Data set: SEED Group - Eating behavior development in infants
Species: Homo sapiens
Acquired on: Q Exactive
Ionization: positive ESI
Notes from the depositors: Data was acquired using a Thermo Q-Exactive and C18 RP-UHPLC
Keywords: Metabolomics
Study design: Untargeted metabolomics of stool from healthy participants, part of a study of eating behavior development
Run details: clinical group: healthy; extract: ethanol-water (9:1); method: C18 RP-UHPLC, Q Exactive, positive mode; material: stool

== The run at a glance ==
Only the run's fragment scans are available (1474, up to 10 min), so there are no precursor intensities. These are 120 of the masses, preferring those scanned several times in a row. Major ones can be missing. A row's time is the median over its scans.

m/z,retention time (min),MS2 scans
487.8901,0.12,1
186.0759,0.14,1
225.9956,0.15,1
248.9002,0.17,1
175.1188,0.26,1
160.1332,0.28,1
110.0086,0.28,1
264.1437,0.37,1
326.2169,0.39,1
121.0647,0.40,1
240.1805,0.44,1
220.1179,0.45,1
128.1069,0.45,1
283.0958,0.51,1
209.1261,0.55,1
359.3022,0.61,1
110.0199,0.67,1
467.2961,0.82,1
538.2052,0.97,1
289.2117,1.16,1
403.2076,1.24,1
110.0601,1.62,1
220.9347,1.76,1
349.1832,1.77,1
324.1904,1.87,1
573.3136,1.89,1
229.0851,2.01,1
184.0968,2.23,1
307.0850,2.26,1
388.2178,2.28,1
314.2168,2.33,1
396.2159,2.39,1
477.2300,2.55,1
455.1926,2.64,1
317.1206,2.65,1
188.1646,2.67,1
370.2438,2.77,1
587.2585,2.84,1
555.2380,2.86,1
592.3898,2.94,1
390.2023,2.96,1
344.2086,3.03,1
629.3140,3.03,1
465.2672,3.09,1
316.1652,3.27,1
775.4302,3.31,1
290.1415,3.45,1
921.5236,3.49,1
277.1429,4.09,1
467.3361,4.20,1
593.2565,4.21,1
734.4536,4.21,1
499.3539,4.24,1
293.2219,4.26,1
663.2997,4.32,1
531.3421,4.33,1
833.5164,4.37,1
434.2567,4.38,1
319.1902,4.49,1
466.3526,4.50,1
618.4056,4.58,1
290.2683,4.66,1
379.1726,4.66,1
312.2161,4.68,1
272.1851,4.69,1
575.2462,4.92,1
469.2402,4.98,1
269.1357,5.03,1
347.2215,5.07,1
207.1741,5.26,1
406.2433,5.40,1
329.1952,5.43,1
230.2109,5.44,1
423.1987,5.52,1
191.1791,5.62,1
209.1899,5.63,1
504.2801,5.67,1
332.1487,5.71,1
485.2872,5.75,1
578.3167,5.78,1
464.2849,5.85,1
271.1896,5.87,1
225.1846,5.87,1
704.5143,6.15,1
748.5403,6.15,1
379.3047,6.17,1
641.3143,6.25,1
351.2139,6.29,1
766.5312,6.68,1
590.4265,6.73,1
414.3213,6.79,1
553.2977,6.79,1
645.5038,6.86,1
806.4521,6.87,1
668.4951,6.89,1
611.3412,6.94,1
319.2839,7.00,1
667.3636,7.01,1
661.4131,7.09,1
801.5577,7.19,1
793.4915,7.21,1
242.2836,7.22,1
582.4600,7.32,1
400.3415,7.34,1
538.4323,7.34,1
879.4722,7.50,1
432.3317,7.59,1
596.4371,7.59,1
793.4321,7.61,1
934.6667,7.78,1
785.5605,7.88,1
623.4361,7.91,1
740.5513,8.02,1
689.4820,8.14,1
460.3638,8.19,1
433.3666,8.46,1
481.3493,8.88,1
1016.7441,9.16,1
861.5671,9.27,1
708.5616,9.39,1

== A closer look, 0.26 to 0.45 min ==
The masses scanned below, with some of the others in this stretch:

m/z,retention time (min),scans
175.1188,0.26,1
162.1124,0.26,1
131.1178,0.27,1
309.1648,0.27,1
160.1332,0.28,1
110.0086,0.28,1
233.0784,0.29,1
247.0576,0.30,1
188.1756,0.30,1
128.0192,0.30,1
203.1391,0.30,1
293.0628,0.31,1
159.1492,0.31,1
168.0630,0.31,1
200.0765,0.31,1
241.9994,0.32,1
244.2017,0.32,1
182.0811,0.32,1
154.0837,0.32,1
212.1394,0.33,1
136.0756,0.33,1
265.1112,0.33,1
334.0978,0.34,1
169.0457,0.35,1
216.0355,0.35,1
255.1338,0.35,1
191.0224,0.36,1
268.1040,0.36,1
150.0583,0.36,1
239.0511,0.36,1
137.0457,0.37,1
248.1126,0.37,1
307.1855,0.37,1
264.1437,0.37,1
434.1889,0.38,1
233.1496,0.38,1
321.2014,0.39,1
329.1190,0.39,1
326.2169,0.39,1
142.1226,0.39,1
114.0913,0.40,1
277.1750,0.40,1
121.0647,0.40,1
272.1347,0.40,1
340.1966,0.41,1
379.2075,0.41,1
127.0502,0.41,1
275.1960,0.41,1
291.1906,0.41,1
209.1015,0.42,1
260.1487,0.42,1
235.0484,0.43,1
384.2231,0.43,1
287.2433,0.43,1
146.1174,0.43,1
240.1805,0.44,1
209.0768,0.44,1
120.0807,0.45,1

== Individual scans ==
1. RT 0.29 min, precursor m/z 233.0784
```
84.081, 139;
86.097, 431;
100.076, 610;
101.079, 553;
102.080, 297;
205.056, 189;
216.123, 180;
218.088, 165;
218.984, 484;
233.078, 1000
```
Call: By mass alone: 100.076 C5H10NO+, 86.097 C5H12N+, 84.081 C5H10N+.

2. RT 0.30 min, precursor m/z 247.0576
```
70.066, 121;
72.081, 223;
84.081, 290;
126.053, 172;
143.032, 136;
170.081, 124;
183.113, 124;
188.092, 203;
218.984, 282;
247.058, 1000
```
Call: By mass alone: 170.081 C8H12NO3+, 84.081 C5H10N+, 72.081 C4H10N+, 70.066 C4H8N+.

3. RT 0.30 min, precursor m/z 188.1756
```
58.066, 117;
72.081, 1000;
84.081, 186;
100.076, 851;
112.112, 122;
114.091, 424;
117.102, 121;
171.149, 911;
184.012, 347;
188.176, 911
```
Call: N1-Acetylspermidine, C9H21N3O, [M+H]+, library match (level 2). SMILES CC(=O)NCCCNCCCCN.
Peak assignments: 58.066: C3H8N+; 72.081: C4H10N+; 84.081: C5H10N+; 100.076: C5H10NO+ (loss of C4H12N2); 112.112: C7H14N+ (loss of C2H8N2O); 114.091: C6H12NO+ (loss of C3H10N2); 117.102: C5H13N2O+ (loss of C4H9N); 171.149: C9H19N2O+ (loss of NH3); 188.176: C9H22N3O+ precursor

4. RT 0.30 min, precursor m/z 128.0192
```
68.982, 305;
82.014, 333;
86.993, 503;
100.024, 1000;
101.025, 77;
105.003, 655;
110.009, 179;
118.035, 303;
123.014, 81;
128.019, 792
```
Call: Probably not a sample metabolite as such: magnesium adduct ion, MgC3H6NO3+. (p = 0.73)

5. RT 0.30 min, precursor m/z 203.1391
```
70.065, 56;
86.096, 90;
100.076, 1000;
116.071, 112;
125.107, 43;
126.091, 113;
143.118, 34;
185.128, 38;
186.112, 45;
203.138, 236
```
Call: Ion formula C9H19N2O3+; adduct and structure open. (p = 1.00).
Peak assignments: 70.065: C4H8N+; 86.096: C5H12N+; 100.076: C5H10NO+; 116.071: C5H10NO2+ (loss of C4H9NO); 125.107: C7H13N2+ (loss of C2H6O3); 126.091: C7H12NO+ (loss of C2H7NO2); 186.112: C9H16NO3+ (loss of NH3); 203.138: C9H19N2O3+ precursor

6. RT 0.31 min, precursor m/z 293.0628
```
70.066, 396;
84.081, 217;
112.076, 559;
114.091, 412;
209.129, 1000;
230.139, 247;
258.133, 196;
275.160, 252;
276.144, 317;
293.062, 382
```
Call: By mass alone: 114.091 C6H12NO+, 112.076 C6H10NO+, 84.081 C5H10N+.

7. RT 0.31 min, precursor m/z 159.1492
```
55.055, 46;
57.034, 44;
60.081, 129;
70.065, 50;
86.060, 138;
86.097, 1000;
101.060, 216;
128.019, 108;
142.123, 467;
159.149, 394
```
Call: Neutral formula C8H18N2O ([M+H]+); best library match C3:0 Cadaverine, SMILES CCC(=O)NCCCCCN.
Peak assignments: 55.055: C4H7+; 57.034: C3H5O+; 60.081: C3H10N+ (loss of C5H9NO); 70.065: C4H8N+ (loss of C4H11NO); 86.060: C4H8NO+ (loss of C4H11N); 86.097: C5H12N+ (loss of C3H7NO); 142.123: C8H16NO+ (loss of NH3); 159.149: C8H19N2O+ precursor

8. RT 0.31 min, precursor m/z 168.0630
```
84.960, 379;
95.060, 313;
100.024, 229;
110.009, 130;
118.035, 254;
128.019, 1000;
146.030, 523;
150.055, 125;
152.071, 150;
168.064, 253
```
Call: Best ion formula, uncertain: C6H11NNaO3+. A better scan would help confirm this. Much of the strong signal is not assigned to this ion.

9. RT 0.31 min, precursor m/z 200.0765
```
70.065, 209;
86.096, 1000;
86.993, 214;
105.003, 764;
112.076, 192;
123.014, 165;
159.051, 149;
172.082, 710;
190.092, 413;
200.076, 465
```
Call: Precursor loses CO to 172.082.

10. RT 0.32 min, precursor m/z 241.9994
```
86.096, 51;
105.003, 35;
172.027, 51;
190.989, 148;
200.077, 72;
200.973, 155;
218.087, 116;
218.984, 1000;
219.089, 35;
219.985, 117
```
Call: Reads as inorganic or metal-containing ion. A better scan would help confirm this. (p = 0.78)

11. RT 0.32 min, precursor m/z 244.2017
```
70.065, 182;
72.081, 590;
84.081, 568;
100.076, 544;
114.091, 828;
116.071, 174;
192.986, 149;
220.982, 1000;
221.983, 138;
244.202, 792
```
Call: Best ion formula, uncertain: C12H26N3O2+. (p = 0.54).
Peak assignments: 70.065: C4H8N+; 72.081: C4H10N+; 84.081: C5H10N+; 100.076: C5H10NO+; 114.091: C6H12NO+; 116.071: C5H10NO2+; 244.202: C12H26N3O2+ precursor

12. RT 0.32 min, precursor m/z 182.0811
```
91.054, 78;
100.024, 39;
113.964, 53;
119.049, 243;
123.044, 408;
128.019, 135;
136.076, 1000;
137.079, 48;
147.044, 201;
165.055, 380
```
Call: [M+H]+, C9H11NO3, Oc1ccc(CC(N)C(=O)O)cc1, Tyrosine [level 2] No standard was run, so an isomer is possible.
Peak assignments: 91.054: C7H7+ (loss of C2H5NO3); 119.049: C8H7O+ (loss of CH5NO2); 123.044: C7H7O2+ (loss of C2H5NO); 136.076: C8H10NO+ (loss of CH2O2); 147.044: C9H7O2+ (loss of H2O + NH3); 165.055: C9H9O3+ (loss of NH3)

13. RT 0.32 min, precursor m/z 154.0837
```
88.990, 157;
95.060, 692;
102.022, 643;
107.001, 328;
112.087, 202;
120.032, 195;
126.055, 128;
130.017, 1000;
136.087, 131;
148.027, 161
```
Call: Best ion formula, uncertain: C6H13NNaO2+. A better scan would help confirm this. Much of the strong signal is not assigned to this ion.

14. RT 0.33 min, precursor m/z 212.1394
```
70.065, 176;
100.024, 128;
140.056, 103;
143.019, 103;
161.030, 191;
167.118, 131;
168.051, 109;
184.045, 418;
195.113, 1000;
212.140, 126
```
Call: C10H18N3O2+; most likely C10H17N3O2 as [M+H]+. No structure assigned. (p = 0.88).
Peak assignments: 70.065: C4H8N+; 167.118: C9H15N2O+ (loss of CH3NO); 195.113: C10H15N2O2+ (loss of NH3); 212.140: C10H18N3O2+ precursor

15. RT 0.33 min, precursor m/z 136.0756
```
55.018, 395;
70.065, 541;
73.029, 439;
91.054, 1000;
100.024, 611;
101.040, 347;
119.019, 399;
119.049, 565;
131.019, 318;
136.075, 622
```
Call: Ion formula C8H10NO+; adduct and structure open. Possibly formed in the source.

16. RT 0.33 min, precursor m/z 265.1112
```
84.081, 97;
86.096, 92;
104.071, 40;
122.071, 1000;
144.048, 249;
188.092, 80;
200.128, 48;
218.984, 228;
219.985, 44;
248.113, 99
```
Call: Ion formula C12H17N4OS+; adduct and structure open. (p = 1.00).
Peak assignments: 84.081: C5H10N+; 86.096: C5H12N+; 122.071: C6H8N3+; 144.048: C6H10NOS+

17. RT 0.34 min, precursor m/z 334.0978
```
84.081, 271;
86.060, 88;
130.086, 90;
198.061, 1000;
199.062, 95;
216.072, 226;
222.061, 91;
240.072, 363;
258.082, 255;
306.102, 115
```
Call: Best ion formula, uncertain: C9H20NO12+. (p = 0.86).
Peak assignments: 84.081: C5H10N+; 86.060: C4H8NO+; 130.086: C6H12NO2+; 198.061: C5H12NO7+; 216.072: C5H14NO8+; 222.061: C7H12NO7+; 240.072: C7H14NO8+ (loss of C2H6O4); 258.082: C7H16NO9+ (loss of C2H4O3); 306.102: C8H20NO11+ (loss of CO)

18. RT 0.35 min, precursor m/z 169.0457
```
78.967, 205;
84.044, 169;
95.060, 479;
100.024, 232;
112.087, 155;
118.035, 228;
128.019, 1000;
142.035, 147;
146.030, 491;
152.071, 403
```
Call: Probably not a sample metabolite as such: magnesium adduct ion, MgC5H9N2O3+. A better scan would help confirm this. (p = 0.91)

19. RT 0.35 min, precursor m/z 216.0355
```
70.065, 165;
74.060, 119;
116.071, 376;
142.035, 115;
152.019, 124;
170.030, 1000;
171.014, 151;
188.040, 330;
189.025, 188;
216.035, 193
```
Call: Precursor loses HCN to 189.025, CO to 188.040, CH3NO to 171.014, CH2O2 to 170.030.

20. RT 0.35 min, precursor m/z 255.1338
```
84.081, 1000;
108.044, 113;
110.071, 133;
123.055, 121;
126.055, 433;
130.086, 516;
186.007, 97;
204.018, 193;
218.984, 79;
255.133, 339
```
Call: C12H19N2O4+; most likely C12H18N2O4 as [M+H]+. No structure assigned. (p = 0.78).
Peak assignments: 84.081: C5H10N+; 108.044: C6H6NO+; 123.055: C6H7N2O+; 126.055: C6H8NO2+; 130.086: C6H12NO2+; 255.133: C12H19N2O4+ precursor
Chance of each structure for C12H18N2O4 [M+H]+: Pyridosine, Cc1cc(=O)c(O)cn1CCCCC(N)C(=O)O: 0.08; Furosine, NC(CCCCNCC(=O)c1ccco1)C(=O)O: 0.06; none of these: 0.86

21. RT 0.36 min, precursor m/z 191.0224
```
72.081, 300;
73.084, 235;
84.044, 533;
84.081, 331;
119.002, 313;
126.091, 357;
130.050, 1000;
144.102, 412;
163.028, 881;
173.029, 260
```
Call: Probably not a sample metabolite as such: calcium adduct ion, CaC5H11O5+. A better scan would help confirm this. (p = 0.92)

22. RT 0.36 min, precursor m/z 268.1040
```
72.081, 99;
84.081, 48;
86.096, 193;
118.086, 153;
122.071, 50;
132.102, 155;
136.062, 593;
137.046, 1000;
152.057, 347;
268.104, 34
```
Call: Likely Adenosine, Nc1ncnc2c1ncn2C1OC(CO)C(O)C1O (C10H13N5O4, [M+H]+). (p = 0.77).
Peak assignments: 72.081: C4H10N+; 84.081: C5H10N+; 122.071: C6H8N3+; 136.062: C5H6N5+ protonated adenine; 137.046: C5H5N4O+; 152.057: C5H6N5O+; 268.104: C10H14N5O4+ precursor
Chance of each structure for C10H13N5O4 [M+H]+: Adenosine, Nc1ncnc2c1ncn2C1OC(CO)C(O)C1O: 0.77; none of these: 0.23

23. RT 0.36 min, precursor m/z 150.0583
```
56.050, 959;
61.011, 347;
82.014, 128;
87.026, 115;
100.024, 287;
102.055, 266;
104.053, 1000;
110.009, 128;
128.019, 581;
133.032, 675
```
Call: [M+H]+ of C5H11NO2S. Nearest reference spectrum Methionine, CSCCC(N)C(=O)O; the fit is partial, so an isomer is as likely.
Peak assignments: 56.050: C3H6N+ (loss of C2H6O2S); 61.011: C2H5S+ (loss of C3H7NO2); 87.026: C4H7S+ (loss of CH5NO2); 102.055: C4H8NO2+ (loss of CH4S); 104.053: C4H10NS+ (loss of CH2O2); 133.032: C5H9O2S+ (loss of NH3)

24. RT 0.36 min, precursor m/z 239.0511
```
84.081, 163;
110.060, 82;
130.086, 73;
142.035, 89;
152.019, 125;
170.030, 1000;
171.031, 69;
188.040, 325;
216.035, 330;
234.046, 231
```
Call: Not annotated.

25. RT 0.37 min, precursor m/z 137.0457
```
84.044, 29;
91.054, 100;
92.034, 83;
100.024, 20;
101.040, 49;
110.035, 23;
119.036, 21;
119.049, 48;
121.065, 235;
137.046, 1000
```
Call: Ion formula C5H5N4O+; adduct and structure open.

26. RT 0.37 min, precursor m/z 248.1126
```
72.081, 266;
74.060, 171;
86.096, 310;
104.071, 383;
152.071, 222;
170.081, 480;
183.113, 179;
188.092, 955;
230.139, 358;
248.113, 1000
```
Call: Ion formula C10H18NO6+; adduct and structure open. (p = 1.00).
Peak assignments: 72.081: C4H10N+; 74.060: C3H8NO+; 86.096: C5H12N+; 104.071: C4H10NO2+; 152.071: C8H10NO2+; 170.081: C8H12NO3+ (loss of C2H6O3); 188.092: C8H14NO4+ (loss of C2H4O2); 248.113: C10H18NO6+ precursor

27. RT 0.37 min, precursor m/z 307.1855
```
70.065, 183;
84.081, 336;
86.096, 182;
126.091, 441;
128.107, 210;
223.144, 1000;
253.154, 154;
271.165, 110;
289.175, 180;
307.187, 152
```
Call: C13H27N2O6+; most likely C13H26N2O6 as [M+H]+. No structure assigned. (p = 0.97). Likely class: Organooxygen compounds.
Peak assignments: 70.065: C4H8N+; 84.081: C5H10N+; 86.096: C5H12N+; 126.091: C7H12NO+; 128.107: C7H14NO+; 223.144: C12H19N2O2+; 253.154: C13H21N2O3+ (loss of 3 H2O); 271.165: C13H23N2O4+ (loss of 2 H2O); 289.175: C13H25N2O5+ (loss of H2O); 307.187: C13H27N2O6+ precursor
Chance of each structure for C13H26N2O6 [M+H]+: CC(=O)NCCCCCNCC(=O)C(O)C(O)C(O)CO (in silico): 0.18; CC(=O)NCCCCCNCC1(O)OC(CO)C(O)C1O (in silico): 0.03; none of these: 0.79

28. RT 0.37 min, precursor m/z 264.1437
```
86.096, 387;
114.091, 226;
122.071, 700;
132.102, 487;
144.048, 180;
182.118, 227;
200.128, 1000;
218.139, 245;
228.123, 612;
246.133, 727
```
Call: C11H22NO6+; most likely C11H21NO6 as [M+H]+. No structure assigned. (p = 0.97). Likely class: Carboxylic acids and derivatives.
Peak assignments: 86.096: C5H12N+; 114.091: C6H12NO+; 132.102: C6H14NO2+; 182.118: C10H16NO2+; 200.128: C10H18NO3+ (loss of CH2O2 + H2O); 218.139: C10H20NO4+ (loss of CH2O2); 228.123: C11H18NO4+ (loss of 2 H2O); 246.133: C11H20NO5+ (loss of H2O)
Chance of each structure for C11H21NO6 [M+H]+: CC(C)CC(NCC(=O)C(O)C(O)CO)C(=O)O: 0.19; CC(C)CC(NCC1(O)OCC(O)C1O)C(=O)O (in silico): 0.06; none of these: 0.75

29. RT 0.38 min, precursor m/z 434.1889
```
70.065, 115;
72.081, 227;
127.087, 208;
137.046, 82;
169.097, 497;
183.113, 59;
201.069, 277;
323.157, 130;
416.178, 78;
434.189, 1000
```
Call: C17H32N5O4S2+; most likely C17H31N5O4S2 as [M+H]+. No structure assigned. (p = 0.86).
Peak assignments: 70.065: C4H8N+; 72.081: C4H10N+; 127.087: C6H11N2O+; 169.097: C8H13N2O2+; 183.113: C9H15N2O2+; 323.157: C12H27N4O2S2+; 416.178: C17H30N5O3S2+ (loss of H2O); 434.189: C17H32N5O4S2+ precursor

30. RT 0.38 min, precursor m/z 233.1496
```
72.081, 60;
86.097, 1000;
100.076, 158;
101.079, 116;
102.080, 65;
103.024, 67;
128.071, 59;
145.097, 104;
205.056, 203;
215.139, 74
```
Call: C10H21N2O4+; most likely C10H20N2O4 as [M+H]+. No structure assigned. (p = 0.73).
Peak assignments: 72.081: C4H10N+; 86.097: C5H12N+; 100.076: C5H10NO+; 128.071: C6H10NO2+; 145.097: C6H13N2O2+ (loss of C4H8O2); 215.139: C10H19N2O3+ (loss of H2O)
Chance of each structure for C10H20N2O4 [M+H]+: Ile-Thr, CCC(C)C(N)C(=O)NC(C(=O)O)C(C)O: 0.14; none of these: 0.86

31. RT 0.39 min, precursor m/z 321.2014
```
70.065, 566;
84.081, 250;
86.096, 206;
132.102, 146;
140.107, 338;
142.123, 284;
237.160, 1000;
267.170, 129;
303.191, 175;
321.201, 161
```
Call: C14H29N2O6+; most likely C14H28N2O6 as [M+H]+. No structure assigned. (p = 0.94).
Peak assignments: 70.065: C4H8N+; 84.081: C5H10N+; 86.096: C5H12N+; 132.102: C6H14NO2+; 140.107: C8H14NO+; 142.123: C8H16NO+; 237.160: C13H21N2O2+; 267.170: C14H23N2O3+ (loss of 3 H2O); 303.191: C14H27N2O5+ (loss of H2O); 321.201: C14H29N2O6+ precursor
Chance of each structure for C14H28N2O6 [M+H]+: CCC(=O)NCCCCCNCC(=O)C(O)C(O)C(O)CO (in silico): 0.20; none of these: 0.80

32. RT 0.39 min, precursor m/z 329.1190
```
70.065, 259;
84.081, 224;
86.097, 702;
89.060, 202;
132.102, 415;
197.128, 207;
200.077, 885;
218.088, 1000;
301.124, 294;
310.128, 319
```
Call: Precursor loses CO to 301.124, C5H7NO3 to 200.077. By mass alone: 89.060 C4H9O2+, 86.097 C5H12N+, 84.081 C5H10N+, 70.065 C4H8N+.

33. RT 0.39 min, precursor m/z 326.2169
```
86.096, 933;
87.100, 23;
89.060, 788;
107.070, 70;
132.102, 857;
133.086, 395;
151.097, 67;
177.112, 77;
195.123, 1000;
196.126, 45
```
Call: Best ion formula, uncertain: C14H32NO7+. Another ion of the same compound would help confirm this. (p = 0.67).
Peak assignments: 86.096: C5H12N+; 89.060: C4H9O2+; 107.070: C4H11O3+; 132.102: C6H14NO2+; 151.097: C6H15O4+; 177.112: C8H17O4+; 195.123: C8H19O5+

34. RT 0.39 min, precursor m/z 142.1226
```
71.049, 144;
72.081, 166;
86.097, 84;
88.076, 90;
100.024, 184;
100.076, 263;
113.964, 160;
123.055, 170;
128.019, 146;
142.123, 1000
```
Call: Elutes with scan 7, and the two masses fit one molecule, C8H18N2O, as [M+H]+ there and [M+H-NH3]+ here. The ion is then C8H16NO+.

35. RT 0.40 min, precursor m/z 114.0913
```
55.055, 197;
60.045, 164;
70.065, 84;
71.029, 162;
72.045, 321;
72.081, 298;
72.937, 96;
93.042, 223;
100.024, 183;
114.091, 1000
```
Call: Ion formula C6H12NO+; adduct and structure open. (p = 0.98).
Peak assignments: 55.055: C4H7+ (loss of C2H5NO); 60.045: C2H6NO+ (loss of C4H6); 70.065: C4H8N+ (loss of C2H4O); 72.045: C3H6NO+ (loss of C3H6); 72.081: C4H10N+ (loss of C2H2O); 114.091: C6H12NO+ precursor

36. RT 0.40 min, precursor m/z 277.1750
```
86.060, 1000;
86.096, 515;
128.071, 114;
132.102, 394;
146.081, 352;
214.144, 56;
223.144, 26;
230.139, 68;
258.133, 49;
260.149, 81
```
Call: Ion formula C12H25N2O5+; adduct and structure open. (p = 0.98).
Peak assignments: 86.060: C4H8NO+; 86.096: C5H12N+; 128.071: C6H10NO2+; 132.102: C6H14NO2+; 146.081: C6H12NO3+; 214.144: C11H20NO3+ (loss of CH5NO2); 230.139: C11H20NO4+ (loss of CH5NO); 260.149: C12H22NO5+ (loss of NH3)

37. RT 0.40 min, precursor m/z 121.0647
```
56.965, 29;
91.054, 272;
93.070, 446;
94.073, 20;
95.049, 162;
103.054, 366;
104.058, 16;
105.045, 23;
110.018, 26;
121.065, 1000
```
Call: Ion formula C8H9O+; adduct and structure open. (p = 1.00).
Peak assignments: 91.054: C7H7+ (loss of CH2O); 93.070: C7H9+ (loss of CO); 95.049: C6H7O+ (loss of C2H2); 103.054: C8H7+ (loss of H2O); 121.065: C8H9O+ precursor

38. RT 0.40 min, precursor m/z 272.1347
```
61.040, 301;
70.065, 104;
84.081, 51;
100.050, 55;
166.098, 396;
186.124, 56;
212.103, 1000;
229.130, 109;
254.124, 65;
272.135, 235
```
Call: C10H18N5O4+; most likely C10H17N5O4 as [M+H]+. No structure assigned. (p = 0.86). Likely class: Carboxylic acids and derivatives.
Peak assignments: 70.065: C4H8N+; 84.081: C5H10N+; 100.050: C3H6N3O+; 166.098: C8H12N3O+; 186.124: C8H16N3O2+ (loss of C2H2N2O2); 212.103: C9H14N3O3+ (loss of CH4N2O); 229.130: C9H17N4O3+ (loss of HNCO); 272.135: C10H18N5O4+ precursor

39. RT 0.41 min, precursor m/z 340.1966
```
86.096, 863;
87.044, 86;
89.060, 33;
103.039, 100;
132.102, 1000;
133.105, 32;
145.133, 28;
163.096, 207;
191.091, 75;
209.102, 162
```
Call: Best ion formula, uncertain: C14H30NO8+. (p = 0.66).
Peak assignments: 86.096: C5H12N+; 87.044: C4H7O2+; 103.039: C4H7O3+; 132.102: C6H14NO2+; 163.096: C7H15O4+; 191.091: C8H15O5+; 209.102: C8H17O6+

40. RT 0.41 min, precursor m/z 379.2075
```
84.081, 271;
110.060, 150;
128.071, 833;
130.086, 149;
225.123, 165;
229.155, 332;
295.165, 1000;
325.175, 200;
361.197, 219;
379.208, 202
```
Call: C16H31N2O8+; most likely C16H30N2O8 as [M+H]+. No structure assigned. (p = 0.96).
Peak assignments: 84.081: C5H10N+; 110.060: C6H8NO+; 128.071: C6H10NO2+; 130.086: C6H12NO2+; 229.155: C11H21N2O3+; 295.165: C15H23N2O4+; 325.175: C16H25N2O5+ (loss of 3 H2O); 361.197: C16H29N2O7+ (loss of H2O); 379.208: C16H31N2O8+ precursor

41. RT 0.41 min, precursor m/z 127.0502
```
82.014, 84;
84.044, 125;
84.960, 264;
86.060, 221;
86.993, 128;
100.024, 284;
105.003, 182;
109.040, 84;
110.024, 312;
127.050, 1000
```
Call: Likely Thymine, Cc1cnc(O)nc1O (C5H6N2O2, [M+H]+).

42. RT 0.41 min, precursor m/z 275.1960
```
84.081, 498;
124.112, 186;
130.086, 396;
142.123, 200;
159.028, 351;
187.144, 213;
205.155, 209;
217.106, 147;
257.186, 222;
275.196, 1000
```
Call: C13H27N2O4+; most likely C13H26N2O4 as [M+H]+. No structure assigned. (p = 0.95).
Peak assignments: 84.081: C5H10N+; 124.112: C8H14N+; 130.086: C6H12NO2+; 142.123: C8H16NO+; 187.144: C9H19N2O2+ (loss of C4H8O2); 205.155: C9H21N2O3+ (loss of C4H6O); 257.186: C13H25N2O3+ (loss of H2O); 275.196: C13H27N2O4+ precursor

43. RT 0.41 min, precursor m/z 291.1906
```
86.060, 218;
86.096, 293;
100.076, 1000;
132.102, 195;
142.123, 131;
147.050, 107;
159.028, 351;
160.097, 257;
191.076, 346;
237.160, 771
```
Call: C13H27N2O5+; most likely C13H26N2O5 as [M+H]+. No structure assigned. A better scan would help confirm this. (p = 0.86).
Peak assignments: 86.060: C4H8NO+; 86.096: C5H12N+; 100.076: C5H10NO+; 132.102: C6H14NO2+; 142.123: C8H16NO+; 160.097: C7H14NO3+; 237.160: C13H21N2O2+ (loss of 3 H2O)

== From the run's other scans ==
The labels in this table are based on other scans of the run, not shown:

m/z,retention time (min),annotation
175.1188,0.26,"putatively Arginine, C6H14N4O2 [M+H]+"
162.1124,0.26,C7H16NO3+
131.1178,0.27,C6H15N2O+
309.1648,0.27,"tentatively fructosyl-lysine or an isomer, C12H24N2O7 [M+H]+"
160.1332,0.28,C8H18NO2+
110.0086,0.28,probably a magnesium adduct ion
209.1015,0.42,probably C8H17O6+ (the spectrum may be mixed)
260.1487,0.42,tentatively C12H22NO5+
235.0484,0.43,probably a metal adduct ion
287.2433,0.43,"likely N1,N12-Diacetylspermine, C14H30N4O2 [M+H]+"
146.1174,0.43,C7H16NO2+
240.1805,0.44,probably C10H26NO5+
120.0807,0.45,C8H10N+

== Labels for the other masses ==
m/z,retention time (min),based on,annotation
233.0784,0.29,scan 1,not assigned
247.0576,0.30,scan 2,not assigned
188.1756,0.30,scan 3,"putatively N1-Acetylspermidine, C9H21N3O [M+H]+"
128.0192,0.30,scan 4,probably a magnesium adduct ion
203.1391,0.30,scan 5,C9H19N2O3+
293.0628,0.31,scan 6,not assigned
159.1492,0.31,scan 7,"putatively C3:0 Cadaverine, C8H18N2O [M+H]+"
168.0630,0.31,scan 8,tentatively C6H11NNaO3+ (the spectrum may be mixed)
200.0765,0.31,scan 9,not assigned
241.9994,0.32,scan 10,probably an inorganic or metal-containing ion
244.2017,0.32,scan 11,tentatively C12H26N3O2+
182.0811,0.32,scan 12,"putatively Tyrosine, C9H11NO3 [M+H]+"
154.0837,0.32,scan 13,tentatively C6H13NNaO2+ (the spectrum may be mixed)
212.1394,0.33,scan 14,probably C10H17N3O2 [M+H]+
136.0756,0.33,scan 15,probably C8H10NO+
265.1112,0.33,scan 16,C12H17N4OS+
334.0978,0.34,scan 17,tentatively C9H20NO12+
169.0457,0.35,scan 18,probably a magnesium adduct ion
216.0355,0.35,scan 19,not assigned
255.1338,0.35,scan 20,probably C12H18N2O4 [M+H]+
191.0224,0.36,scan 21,probably a calcium adduct ion
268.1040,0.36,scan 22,"likely Adenosine, C10H13N5O4 [M+H]+"
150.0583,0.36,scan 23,"tentatively Methionine or an isomer, C5H11NO2S [M+H]+"
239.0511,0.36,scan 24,not assigned
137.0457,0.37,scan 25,probably C5H5N4O+
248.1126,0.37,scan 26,C10H18NO6+
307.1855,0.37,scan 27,probably C13H26N2O6 [M+H]+
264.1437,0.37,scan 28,probably C11H21NO6 [M+H]+
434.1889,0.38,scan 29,probably C17H31N5O4S2 [M+H]+
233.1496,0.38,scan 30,probably C10H20N2O4 [M+H]+
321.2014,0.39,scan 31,probably C14H28N2O6 [M+H]+
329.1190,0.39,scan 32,not assigned
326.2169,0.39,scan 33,tentatively C14H32NO7+
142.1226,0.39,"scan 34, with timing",probably [M+H-NH3]+ of the molecule that gives 159.1492 (putatively C3:0 Cadaverine)
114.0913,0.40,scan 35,C6H12NO+
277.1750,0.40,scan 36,C12H25N2O5+
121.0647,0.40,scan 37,C8H9O+
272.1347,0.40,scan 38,probably C10H17N5O4 [M+H]+
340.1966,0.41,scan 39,tentatively C14H30NO8+
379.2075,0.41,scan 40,probably C16H30N2O8 [M+H]+
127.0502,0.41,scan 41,"likely Thymine, C5H6N2O2 [M+H]+"
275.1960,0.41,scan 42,probably C13H26N2O4 [M+H]+
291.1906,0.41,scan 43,probably C13H26N2O5 [M+H]+
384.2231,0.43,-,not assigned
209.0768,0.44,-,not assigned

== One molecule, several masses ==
- At 0.31 min, 2 masses probably come from one molecule, putatively C3:0 Cadaverine (C8H18N2O): 159.1492 [M+H]+ and 142.1226 [M+H-NH3]+.